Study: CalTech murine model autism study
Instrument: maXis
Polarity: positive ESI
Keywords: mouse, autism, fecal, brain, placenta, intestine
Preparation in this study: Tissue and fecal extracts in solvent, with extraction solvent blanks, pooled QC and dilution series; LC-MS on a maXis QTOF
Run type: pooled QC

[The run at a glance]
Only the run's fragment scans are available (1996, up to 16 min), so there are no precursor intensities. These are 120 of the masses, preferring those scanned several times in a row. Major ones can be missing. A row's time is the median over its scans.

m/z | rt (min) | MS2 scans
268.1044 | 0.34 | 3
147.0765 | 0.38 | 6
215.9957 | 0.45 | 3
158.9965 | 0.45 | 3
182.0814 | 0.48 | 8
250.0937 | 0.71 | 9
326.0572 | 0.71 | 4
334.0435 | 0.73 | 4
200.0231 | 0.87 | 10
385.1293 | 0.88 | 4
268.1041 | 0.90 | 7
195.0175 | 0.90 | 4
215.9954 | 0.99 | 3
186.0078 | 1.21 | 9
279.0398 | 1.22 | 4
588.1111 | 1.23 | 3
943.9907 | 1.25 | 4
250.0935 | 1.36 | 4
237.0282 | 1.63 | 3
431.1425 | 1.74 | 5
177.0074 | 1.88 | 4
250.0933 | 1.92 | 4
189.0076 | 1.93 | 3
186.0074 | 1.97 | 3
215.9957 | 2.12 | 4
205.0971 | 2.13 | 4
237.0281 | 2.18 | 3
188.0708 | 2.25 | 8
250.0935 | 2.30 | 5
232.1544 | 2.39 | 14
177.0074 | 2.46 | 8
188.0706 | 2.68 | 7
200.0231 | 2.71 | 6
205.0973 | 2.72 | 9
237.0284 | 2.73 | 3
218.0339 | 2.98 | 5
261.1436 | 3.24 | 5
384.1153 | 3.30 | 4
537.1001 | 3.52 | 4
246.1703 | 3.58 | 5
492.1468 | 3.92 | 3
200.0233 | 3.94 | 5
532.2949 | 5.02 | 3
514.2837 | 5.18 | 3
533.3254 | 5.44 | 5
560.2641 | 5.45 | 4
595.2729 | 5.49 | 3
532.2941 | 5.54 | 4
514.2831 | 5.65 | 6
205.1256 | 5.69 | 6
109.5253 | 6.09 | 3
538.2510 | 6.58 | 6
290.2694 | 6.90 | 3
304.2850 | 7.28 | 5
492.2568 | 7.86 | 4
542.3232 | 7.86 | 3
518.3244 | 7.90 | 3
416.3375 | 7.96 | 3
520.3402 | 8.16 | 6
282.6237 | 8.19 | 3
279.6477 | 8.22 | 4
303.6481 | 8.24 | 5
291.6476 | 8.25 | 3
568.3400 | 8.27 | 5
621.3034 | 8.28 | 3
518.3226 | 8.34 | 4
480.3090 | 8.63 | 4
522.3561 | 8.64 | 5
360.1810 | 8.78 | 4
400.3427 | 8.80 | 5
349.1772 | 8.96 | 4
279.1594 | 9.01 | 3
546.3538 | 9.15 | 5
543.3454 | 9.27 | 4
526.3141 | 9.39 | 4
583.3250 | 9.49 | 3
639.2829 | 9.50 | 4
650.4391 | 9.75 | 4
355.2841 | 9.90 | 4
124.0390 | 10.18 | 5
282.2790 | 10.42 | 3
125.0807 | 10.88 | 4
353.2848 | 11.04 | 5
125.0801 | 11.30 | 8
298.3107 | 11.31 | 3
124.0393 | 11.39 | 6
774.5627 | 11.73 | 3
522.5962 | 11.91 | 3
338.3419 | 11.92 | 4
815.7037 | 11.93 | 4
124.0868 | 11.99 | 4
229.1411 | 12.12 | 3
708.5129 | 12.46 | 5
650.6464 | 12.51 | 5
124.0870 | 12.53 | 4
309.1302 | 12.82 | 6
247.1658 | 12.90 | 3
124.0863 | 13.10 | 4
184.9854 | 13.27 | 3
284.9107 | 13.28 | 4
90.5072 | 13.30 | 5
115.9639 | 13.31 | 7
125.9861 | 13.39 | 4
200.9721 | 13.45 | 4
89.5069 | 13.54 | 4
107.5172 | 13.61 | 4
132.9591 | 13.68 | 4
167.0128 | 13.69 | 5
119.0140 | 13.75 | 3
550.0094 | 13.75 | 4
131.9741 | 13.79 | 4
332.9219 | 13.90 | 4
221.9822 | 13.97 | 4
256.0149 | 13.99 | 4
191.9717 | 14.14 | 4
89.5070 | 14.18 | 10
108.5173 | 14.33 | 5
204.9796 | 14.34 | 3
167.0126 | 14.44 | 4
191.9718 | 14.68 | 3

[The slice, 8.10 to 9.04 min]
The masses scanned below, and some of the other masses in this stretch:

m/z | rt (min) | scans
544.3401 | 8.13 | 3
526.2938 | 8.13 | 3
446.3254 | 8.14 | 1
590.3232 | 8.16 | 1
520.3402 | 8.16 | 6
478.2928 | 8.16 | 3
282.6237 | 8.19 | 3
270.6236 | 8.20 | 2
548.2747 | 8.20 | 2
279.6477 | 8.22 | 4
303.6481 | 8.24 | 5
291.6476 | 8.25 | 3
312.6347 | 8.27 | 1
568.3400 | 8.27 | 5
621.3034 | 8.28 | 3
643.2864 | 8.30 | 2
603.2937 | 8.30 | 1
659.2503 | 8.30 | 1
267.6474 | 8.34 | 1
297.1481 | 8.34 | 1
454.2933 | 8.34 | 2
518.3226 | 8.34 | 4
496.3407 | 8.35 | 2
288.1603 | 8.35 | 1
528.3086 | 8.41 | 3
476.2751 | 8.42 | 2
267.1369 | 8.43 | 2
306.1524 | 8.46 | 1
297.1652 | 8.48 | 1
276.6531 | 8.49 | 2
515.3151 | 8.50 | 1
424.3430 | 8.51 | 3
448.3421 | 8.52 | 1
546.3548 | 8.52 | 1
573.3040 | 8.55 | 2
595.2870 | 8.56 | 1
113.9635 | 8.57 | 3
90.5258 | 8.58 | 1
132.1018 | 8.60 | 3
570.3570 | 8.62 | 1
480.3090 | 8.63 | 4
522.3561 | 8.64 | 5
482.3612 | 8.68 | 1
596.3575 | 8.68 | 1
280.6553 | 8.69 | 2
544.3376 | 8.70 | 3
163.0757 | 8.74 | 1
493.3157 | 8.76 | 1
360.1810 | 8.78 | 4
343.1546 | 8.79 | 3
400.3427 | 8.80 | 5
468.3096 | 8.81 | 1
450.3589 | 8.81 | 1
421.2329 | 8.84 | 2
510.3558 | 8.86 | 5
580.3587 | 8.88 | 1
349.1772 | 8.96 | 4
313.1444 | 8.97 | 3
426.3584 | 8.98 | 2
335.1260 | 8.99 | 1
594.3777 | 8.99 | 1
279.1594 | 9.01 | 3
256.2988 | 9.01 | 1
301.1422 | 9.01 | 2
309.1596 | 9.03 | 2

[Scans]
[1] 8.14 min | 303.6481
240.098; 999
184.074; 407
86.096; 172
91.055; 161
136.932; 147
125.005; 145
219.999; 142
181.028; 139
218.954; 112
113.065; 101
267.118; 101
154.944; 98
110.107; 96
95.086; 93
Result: No confident match or formula.

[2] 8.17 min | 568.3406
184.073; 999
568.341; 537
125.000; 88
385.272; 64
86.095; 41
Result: Ion C30H51NO7P+, likely [M+H]+ of C30H50NO7P; structure open.
Assigned peaks: 568.341 precursor; 184.073 C5H15NO4P+; 125.000 C2H6O4P+; 86.095 C5H12N+

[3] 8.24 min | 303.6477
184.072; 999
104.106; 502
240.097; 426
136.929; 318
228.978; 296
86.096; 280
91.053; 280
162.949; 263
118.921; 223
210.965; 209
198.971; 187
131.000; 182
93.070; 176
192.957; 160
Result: No confident match or formula.

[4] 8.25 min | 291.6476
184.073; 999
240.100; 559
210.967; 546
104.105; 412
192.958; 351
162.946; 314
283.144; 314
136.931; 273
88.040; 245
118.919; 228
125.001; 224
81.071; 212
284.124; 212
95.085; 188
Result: No confident match or formula.

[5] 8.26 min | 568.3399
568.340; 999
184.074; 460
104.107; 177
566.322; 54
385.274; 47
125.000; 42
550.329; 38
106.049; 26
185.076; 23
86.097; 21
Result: Lipid: LPC 22:6 (C30H50NO7P, [M+H]+).
Assigned peaks: 568.340 precursor; 550.329 C30H49NO6P+ loss of H2O; 184.074 C5H15NO4P+; 125.000 C2H6O4P+; 106.049 C3H8NO3+; 104.107 C5H14NO+; 86.097 C5H12N+

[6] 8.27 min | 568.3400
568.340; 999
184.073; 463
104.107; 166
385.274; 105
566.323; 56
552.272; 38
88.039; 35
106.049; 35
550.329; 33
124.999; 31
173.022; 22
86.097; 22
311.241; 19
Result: lysophosphatidylcholine; LPC 22:6; C30H50NO7P; [M+H]+.
Assigned peaks: 568.340 precursor; 550.329 C30H49NO6P+ loss of H2O; 385.274 C25H37O3+; 184.073 C5H15NO4P+; 124.999 C2H6O4P+; 106.049 C3H8NO3+; 104.107 C5H14NO+; 88.039 C3H6NO2+; 86.097 C5H12N+

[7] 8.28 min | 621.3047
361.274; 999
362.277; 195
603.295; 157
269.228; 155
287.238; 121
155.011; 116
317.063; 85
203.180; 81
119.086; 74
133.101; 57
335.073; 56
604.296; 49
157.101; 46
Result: Probably LPI 20:4, C29H49O12P, as [M+H]+.
Assigned peaks: 603.295 C29H48O11P+ loss of H2O; 361.274 C23H37O3+; 287.238 C20H31O+; 269.228 C20H29+; 203.180 C15H23+; 157.101 C12H13+; 133.101 C10H13+; 119.086 C9H11+

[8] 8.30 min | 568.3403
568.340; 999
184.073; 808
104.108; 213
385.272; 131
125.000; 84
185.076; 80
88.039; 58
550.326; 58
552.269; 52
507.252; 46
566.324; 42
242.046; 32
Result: lysophosphatidylcholine; LPC 22:6; C30H50NO7P; [M+H]+.
Assigned peaks: 568.340 precursor; 550.326 C30H49NO6P+ loss of H2O; 242.046 C13H8NO4+; 184.073 C5H15NO4P+; 125.000 C2H6O4P+; 104.108 C5H14NO+; 88.039 C3H6NO2+

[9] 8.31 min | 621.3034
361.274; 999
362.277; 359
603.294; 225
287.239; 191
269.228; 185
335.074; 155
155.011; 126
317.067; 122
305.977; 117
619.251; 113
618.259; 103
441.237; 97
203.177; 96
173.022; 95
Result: Probably LPI 20:4, C29H49O12P, as [M+H]+.
Assigned peaks: 603.294 C29H48O11P+ loss of H2O; 441.237 C23H38O6P+; 361.274 C23H37O3+; 317.067 C16H13O7+; 269.228 C20H29+; 203.177 C15H23+; 155.011 C3H8O5P+

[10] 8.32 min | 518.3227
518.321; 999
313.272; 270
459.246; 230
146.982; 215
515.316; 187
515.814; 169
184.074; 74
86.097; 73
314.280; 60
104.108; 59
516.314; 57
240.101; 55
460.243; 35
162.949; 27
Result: Probably LPC 16:0, C24H50NO7P, as [M+Na]+.
Assigned peaks: 460.243 C20H40NNaO7P+ loss of C4H10; 459.246 C21H41NaO7P+ loss of C3H9N; 313.272 C19H37O3+; 146.982 C2H5NaO4P+; 104.108 C5H14NO+; 86.097 C5H12N+

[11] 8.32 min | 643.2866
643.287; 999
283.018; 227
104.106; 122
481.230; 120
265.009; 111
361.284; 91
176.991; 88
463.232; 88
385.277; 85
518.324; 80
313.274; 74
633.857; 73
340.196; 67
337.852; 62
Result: Elutes with scan 7, and together they fit one molecule, C29H49O12P, as [M+H]+ there and [M+Na]+ here. Probably LPI 20:4, C29H49O12P, as [M+Na]+. A better scan would help confirm this.
Assigned peaks: 643.287 precursor; 481.230 C23H39NaO7P+; 313.274 C19H37O3+; 283.018 C6H13NaO9P+; 176.991 C3H7NaO5P+

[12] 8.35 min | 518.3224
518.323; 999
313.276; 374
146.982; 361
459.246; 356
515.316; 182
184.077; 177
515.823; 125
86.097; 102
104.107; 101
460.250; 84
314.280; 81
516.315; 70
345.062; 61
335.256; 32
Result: Probably LPC 16:0, C24H50NO7P, as [M+Na]+.
Assigned peaks: 518.323 precursor; 459.246 C21H41NaO7P+ loss of C3H9N; 184.077 C12H10NO+; 146.982 C2H5NaO4P+; 104.107 C5H14NO+; 86.097 C5H12N+

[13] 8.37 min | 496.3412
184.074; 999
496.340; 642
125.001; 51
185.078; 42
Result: Comes out with scan 10, and the two masses fit one molecule, C24H50NO7P, as [M+Na]+ there and [M+H]+ here. That would make the ion C24H51NO7P+.
Assigned peaks: 496.340 precursor; 184.074 C5H15NO4P+; 125.001 C2H6O4P+

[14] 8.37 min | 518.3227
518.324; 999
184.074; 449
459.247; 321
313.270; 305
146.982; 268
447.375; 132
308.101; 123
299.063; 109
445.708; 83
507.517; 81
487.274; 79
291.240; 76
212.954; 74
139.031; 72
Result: Ion formula probably C24H50NNaO7P+.

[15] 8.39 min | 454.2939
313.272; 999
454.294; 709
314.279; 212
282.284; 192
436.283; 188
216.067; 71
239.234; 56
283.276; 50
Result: Lipid: LPE 16:0 (C21H44NO7P, [M+H]+). Branching and the place of the chain on the backbone are not determined.
Assigned peaks: 454.294 precursor; 436.283 C21H43NO6P+ loss of H2O; 313.272 C19H37O3+

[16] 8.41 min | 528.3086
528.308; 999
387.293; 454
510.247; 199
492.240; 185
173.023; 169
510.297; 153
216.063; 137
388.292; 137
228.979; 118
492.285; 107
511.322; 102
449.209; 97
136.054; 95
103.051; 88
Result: Fragments are those of a lysophosphatidylethanolamine. Mass fits LPE 22:5, C27H46NO7P, as [M+H]+.
Assigned peaks: 528.308 precursor; 510.297 C27H45NO6P+ loss of H2O; 492.285 C27H43NO5P+ loss of 2 H2O

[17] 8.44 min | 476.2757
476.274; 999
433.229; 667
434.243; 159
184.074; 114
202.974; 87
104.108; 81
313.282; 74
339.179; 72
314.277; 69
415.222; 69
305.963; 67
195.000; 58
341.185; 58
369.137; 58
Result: A weak lead: LPE 16:0, C21H44NO7P, [M+Na]+.
Assigned peaks: 476.274 precursor; 433.229 C19H39NaO7P+ loss of C2H5N; 415.222 C19H37NaO6P+ loss of C2H7NO

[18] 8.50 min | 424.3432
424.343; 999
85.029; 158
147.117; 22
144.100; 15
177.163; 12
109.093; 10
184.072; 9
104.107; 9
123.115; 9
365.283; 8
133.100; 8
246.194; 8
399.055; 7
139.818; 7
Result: Composition C25H46NO4+; not identified further. Class: Fatty Acyls.
Assigned peaks: 424.343 precursor; 177.163 C13H21+; 147.117 C11H15+; 133.100 C10H13+; 104.107 C5H14NO+; 85.029 C4H5O2+

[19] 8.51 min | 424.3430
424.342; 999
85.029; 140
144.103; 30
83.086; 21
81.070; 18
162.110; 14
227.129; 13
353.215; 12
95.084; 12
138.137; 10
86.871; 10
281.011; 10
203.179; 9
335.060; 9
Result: Composition C25H46NO4+; not identified further. Class: Fatty Acyls.
Assigned peaks: 424.342 precursor; 203.179 C15H23+; 85.029 C4H5O2+; 83.086 C6H11+; 81.070 C6H9+

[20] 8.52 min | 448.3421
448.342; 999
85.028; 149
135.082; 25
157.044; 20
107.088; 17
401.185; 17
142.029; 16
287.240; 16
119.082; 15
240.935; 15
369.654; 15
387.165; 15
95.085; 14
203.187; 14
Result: Composition C27H46NO4+; not identified further.
Assigned peaks: 448.342 precursor; 95.085 C7H11+; 85.028 C4H5O2+

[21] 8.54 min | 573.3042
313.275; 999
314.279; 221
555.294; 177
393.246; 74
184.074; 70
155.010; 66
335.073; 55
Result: Lipid LPI 16:0 (C25H49O12P, [M+H]+); chains and positions are not fixed.
Assigned peaks: 555.294 C25H48O11P+ loss of H2O; 393.246 C19H37O8+; 335.073 C9H20O11P+; 313.275 C19H37O3+; 155.010 C3H8O5P+

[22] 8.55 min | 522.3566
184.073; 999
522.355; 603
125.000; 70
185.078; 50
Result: Composition C26H53NO7P+; not identified further.
Assigned peaks: 522.355 precursor; 184.073 C5H15NO4P+; 125.000 C2H6O4P+

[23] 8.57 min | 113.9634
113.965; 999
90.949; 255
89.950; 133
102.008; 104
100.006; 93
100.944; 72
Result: Likely inorganic or metal-containing ion. A better scan would help confirm this.

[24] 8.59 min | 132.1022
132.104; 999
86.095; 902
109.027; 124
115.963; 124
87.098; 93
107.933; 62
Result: Formula candidates: C6H14NO2+, score 0.27.

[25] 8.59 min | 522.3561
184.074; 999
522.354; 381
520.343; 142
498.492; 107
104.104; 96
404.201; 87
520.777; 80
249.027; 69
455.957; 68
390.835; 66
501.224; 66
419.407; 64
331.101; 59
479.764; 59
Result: Composition C26H53NO7P+; not identified further.

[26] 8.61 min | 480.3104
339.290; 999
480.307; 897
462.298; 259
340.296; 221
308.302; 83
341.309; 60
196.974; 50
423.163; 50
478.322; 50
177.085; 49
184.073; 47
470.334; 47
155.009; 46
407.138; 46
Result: Fragments are those of a lysophosphatidylethanolamine. Mass fits LPE 18:1, C23H46NO7P, as [M+H]+.
Assigned peaks: 480.307 precursor; 462.298 C23H45NO6P+ loss of H2O; 339.290 C21H39O3+; 155.009 C3H8O5P+

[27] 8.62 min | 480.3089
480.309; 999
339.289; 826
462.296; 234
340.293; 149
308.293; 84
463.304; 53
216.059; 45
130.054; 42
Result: [M+H]+ of LPE 18:1, C23H46NO7P (rule-based lipid annotation). The chain is known only by its carbons and double bonds.
Assigned peaks: 480.309 precursor; 462.296 C23H45NO6P+ loss of H2O; 339.289 C21H39O3+; 308.293 C20H38NO+

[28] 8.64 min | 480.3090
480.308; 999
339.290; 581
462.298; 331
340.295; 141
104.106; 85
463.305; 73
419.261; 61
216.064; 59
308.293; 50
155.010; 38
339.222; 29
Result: [M+H]+ of LPE 18:1, C23H46NO7P (rule-based lipid annotation).
Assigned peaks: 480.308 precursor; 462.298 C23H45NO6P+ loss of H2O; 339.290 C21H39O3+; 308.293 C20H38NO+; 155.010 C3H8O5P+

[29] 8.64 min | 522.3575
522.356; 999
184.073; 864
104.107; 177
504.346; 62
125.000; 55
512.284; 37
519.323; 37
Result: [M+H]+ of LPC 18:1, C26H52NO7P (rule-based lipid annotation).
Assigned peaks: 522.356 precursor; 504.346 C26H51NO6P+ loss of H2O; 184.073 C5H15NO4P+; 125.000 C2H6O4P+; 104.107 C5H14NO+

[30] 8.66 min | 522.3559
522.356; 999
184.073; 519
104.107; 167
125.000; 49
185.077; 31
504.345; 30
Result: Level 3: LPC 18:1 | C26H52NO7P | [M+H]+.
Assigned peaks: 522.356 precursor; 504.345 C26H51NO6P+ loss of H2O; 184.073 C5H15NO4P+; 125.000 C2H6O4P+; 104.107 C5H14NO+

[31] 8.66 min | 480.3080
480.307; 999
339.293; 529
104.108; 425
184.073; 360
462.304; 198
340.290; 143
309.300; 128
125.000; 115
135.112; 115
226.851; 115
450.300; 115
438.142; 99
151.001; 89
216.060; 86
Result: Ion formula probably C23H47NO7P+.

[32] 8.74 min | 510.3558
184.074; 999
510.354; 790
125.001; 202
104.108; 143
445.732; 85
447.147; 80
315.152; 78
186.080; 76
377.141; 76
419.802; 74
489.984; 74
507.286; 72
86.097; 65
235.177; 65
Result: Fragments are those of a lysophosphatidylcholine. Mass fits LPC 17:0, C25H52NO7P, as [M+H]+.
Assigned peaks: 510.354 precursor; 104.108 C5H14NO+; 86.097 C5H12N+

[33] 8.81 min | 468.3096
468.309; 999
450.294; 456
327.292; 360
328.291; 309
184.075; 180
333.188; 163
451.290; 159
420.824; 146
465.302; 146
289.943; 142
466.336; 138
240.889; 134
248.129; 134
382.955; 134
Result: Ion formula probably C22H47NO7P+. Some main peaks are unassigned, so the spectrum may be mixed.

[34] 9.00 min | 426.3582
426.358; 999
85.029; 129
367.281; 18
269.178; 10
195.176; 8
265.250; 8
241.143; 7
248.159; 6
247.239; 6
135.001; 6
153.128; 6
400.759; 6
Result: Level 3: C25H47NO4 | [M+H]+ | CAR 18:1 or isomer.
Assigned peaks: 426.358 precursor; 367.281 C22H39O4+ loss of C3H9N; 265.250 C18H33O+; 241.143 C13H21O4+; 85.029 C4H5O2+

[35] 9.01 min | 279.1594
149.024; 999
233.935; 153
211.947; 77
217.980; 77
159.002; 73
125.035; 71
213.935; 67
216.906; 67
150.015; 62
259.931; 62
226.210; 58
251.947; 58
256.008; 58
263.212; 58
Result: Composition C16H23O4+; not identified further. Class: Benzene and substituted derivatives.
Assigned peaks: 149.024 C8H5O3+
Chance of each structure for C16H22O4 [M+H]+: Octyl hydrogen phthalate, CCCCCCCCOC(=O)c1ccccc1C(=O)O (10%); Diisobutyl phthalate, CC(C)COC(=O)c1ccccc1C(=O)OCC(C)C (8%); 2-Methyl butyl propyl phthalate, CCCOC(=O)c1ccccc1C(=O)OCC(C)CC (4%); not listed (78%)

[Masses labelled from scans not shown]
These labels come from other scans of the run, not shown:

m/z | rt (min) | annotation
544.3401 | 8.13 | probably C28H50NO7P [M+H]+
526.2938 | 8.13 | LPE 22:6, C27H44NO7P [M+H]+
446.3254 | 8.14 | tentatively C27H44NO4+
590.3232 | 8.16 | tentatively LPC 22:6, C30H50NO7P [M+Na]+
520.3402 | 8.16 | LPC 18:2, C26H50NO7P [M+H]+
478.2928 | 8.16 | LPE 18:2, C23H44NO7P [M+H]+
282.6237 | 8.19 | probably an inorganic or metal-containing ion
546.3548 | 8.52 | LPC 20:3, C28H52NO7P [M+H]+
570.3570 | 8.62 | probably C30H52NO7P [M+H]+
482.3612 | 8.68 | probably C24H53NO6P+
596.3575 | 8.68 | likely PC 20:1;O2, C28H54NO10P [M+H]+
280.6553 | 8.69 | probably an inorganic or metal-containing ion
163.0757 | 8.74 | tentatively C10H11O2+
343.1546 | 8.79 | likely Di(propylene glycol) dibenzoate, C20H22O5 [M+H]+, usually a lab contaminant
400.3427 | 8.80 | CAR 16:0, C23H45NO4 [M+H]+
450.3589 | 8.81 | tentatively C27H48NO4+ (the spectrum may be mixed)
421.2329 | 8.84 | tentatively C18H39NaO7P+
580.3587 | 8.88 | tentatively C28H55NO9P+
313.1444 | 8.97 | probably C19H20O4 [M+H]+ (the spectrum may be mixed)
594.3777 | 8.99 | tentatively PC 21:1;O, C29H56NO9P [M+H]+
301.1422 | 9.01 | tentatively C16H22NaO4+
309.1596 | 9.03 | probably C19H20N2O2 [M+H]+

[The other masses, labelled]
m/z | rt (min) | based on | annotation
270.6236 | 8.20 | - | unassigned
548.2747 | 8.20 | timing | probably [M+Na]+ of the molecule that gives 526.2938 (LPE 22:6)
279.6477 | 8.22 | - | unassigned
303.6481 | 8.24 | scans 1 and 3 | unassigned
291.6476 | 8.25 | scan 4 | unassigned
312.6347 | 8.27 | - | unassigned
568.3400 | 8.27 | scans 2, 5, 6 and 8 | LPC 22:6, C30H50NO7P [M+H]+
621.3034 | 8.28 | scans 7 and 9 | likely LPI 20:4, C29H49O12P [M+H]+
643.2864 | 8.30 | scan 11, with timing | probably [M+Na]+ of the molecule that gives 621.3034 (likely LPI 20:4)
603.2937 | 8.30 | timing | probably [M+H-H2O]+ of the molecule that gives 621.3034 (likely LPI 20:4)
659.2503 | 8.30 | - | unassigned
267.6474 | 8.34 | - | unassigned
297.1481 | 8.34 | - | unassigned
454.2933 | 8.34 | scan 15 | LPE 16:0, C21H44NO7P [M+H]+
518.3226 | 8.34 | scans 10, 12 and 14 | likely LPC 16:0, C24H50NO7P [M+Na]+
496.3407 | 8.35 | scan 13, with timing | probably [M+H]+ of the molecule that gives 518.3226 (likely LPC 16:0)
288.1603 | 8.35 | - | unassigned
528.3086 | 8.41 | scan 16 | LPE 22:5, C27H46NO7P [M+H]+
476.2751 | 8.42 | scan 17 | tentatively LPE 16:0, C21H44NO7P [M+Na]+
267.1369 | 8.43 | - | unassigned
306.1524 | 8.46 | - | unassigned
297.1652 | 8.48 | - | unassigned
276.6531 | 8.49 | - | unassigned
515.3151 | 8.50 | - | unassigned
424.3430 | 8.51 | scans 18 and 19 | C25H46NO4+
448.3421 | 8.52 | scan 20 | C27H46NO4+
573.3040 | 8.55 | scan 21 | LPI 16:0, C25H49O12P [M+H]+
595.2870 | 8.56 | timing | probably [M+Na]+ of the molecule that gives 573.3040 (LPI 16:0)
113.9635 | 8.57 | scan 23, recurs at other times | probably an inorganic or metal-containing ion (perhaps background, or a peak's tail)
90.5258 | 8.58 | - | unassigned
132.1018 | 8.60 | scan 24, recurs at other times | unassigned (perhaps background, or a peak's tail)
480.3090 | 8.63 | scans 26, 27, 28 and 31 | LPE 18:1, C23H46NO7P [M+H]+
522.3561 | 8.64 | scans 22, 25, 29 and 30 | LPC 18:1, C26H52NO7P [M+H]+
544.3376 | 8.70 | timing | probably [M+Na]+ of the molecule that gives 522.3561 (LPC 18:1)
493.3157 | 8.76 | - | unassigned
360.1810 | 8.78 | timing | probably [M+NH4]+ of the molecule that gives 343.1546 (likely Di(propylene glycol) dibenzoate), usually a lab contaminant
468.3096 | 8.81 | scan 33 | tentatively C22H47NO7P+ (the spectrum may be mixed)
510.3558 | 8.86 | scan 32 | LPC 17:0, C25H52NO7P [M+H]+
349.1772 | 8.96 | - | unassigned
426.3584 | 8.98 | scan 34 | tentatively CAR 18:1 or an isomer, C25H47NO4 [M+H]+
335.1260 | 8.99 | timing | probably [M+Na]+ of the molecule that gives 313.1444 (C19H20O4)
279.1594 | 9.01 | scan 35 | C16H23O4+
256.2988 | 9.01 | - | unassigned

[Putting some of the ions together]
- At 8.13 min, 2 masses probably come from one molecule, LPE 22:6 (C27H44NO7P): 526.2938 [M+H]+ and 548.2747 [M+Na]+.
- At 8.28 min, 3 masses probably come from one molecule, likely LPI 20:4 (C29H49O12P): 621.3034 [M+H]+, 643.2864 [M+Na]+ and 603.2937 [M+H-H2O]+.
- At 8.34 min, 2 masses probably come from one molecule, likely LPC 16:0 (C24H50NO7P): 518.3226 [M+Na]+ and 496.3407 [M+H]+.
- At 8.55 min, 2 masses probably come from one molecule, LPI 16:0 (C25H49O12P): 573.3040 [M+H]+ and 595.2870 [M+Na]+.
- At 8.64 min, 2 masses probably come from one molecule, LPC 18:1 (C26H52NO7P): 522.3561 [M+H]+ and 544.3376 [M+Na]+.
- At 8.79 min, 2 masses probably come from one molecule, likely Di(propylene glycol) dibenzoate (C20H22O5), usually a lab contaminant: 343.1546 [M+H]+ and 360.1810 [M+NH4]+.
- At 8.97 min, 2 masses probably come from one molecule, C19H20O4: 313.1444 [M+H]+ and 335.1260 [M+Na]+.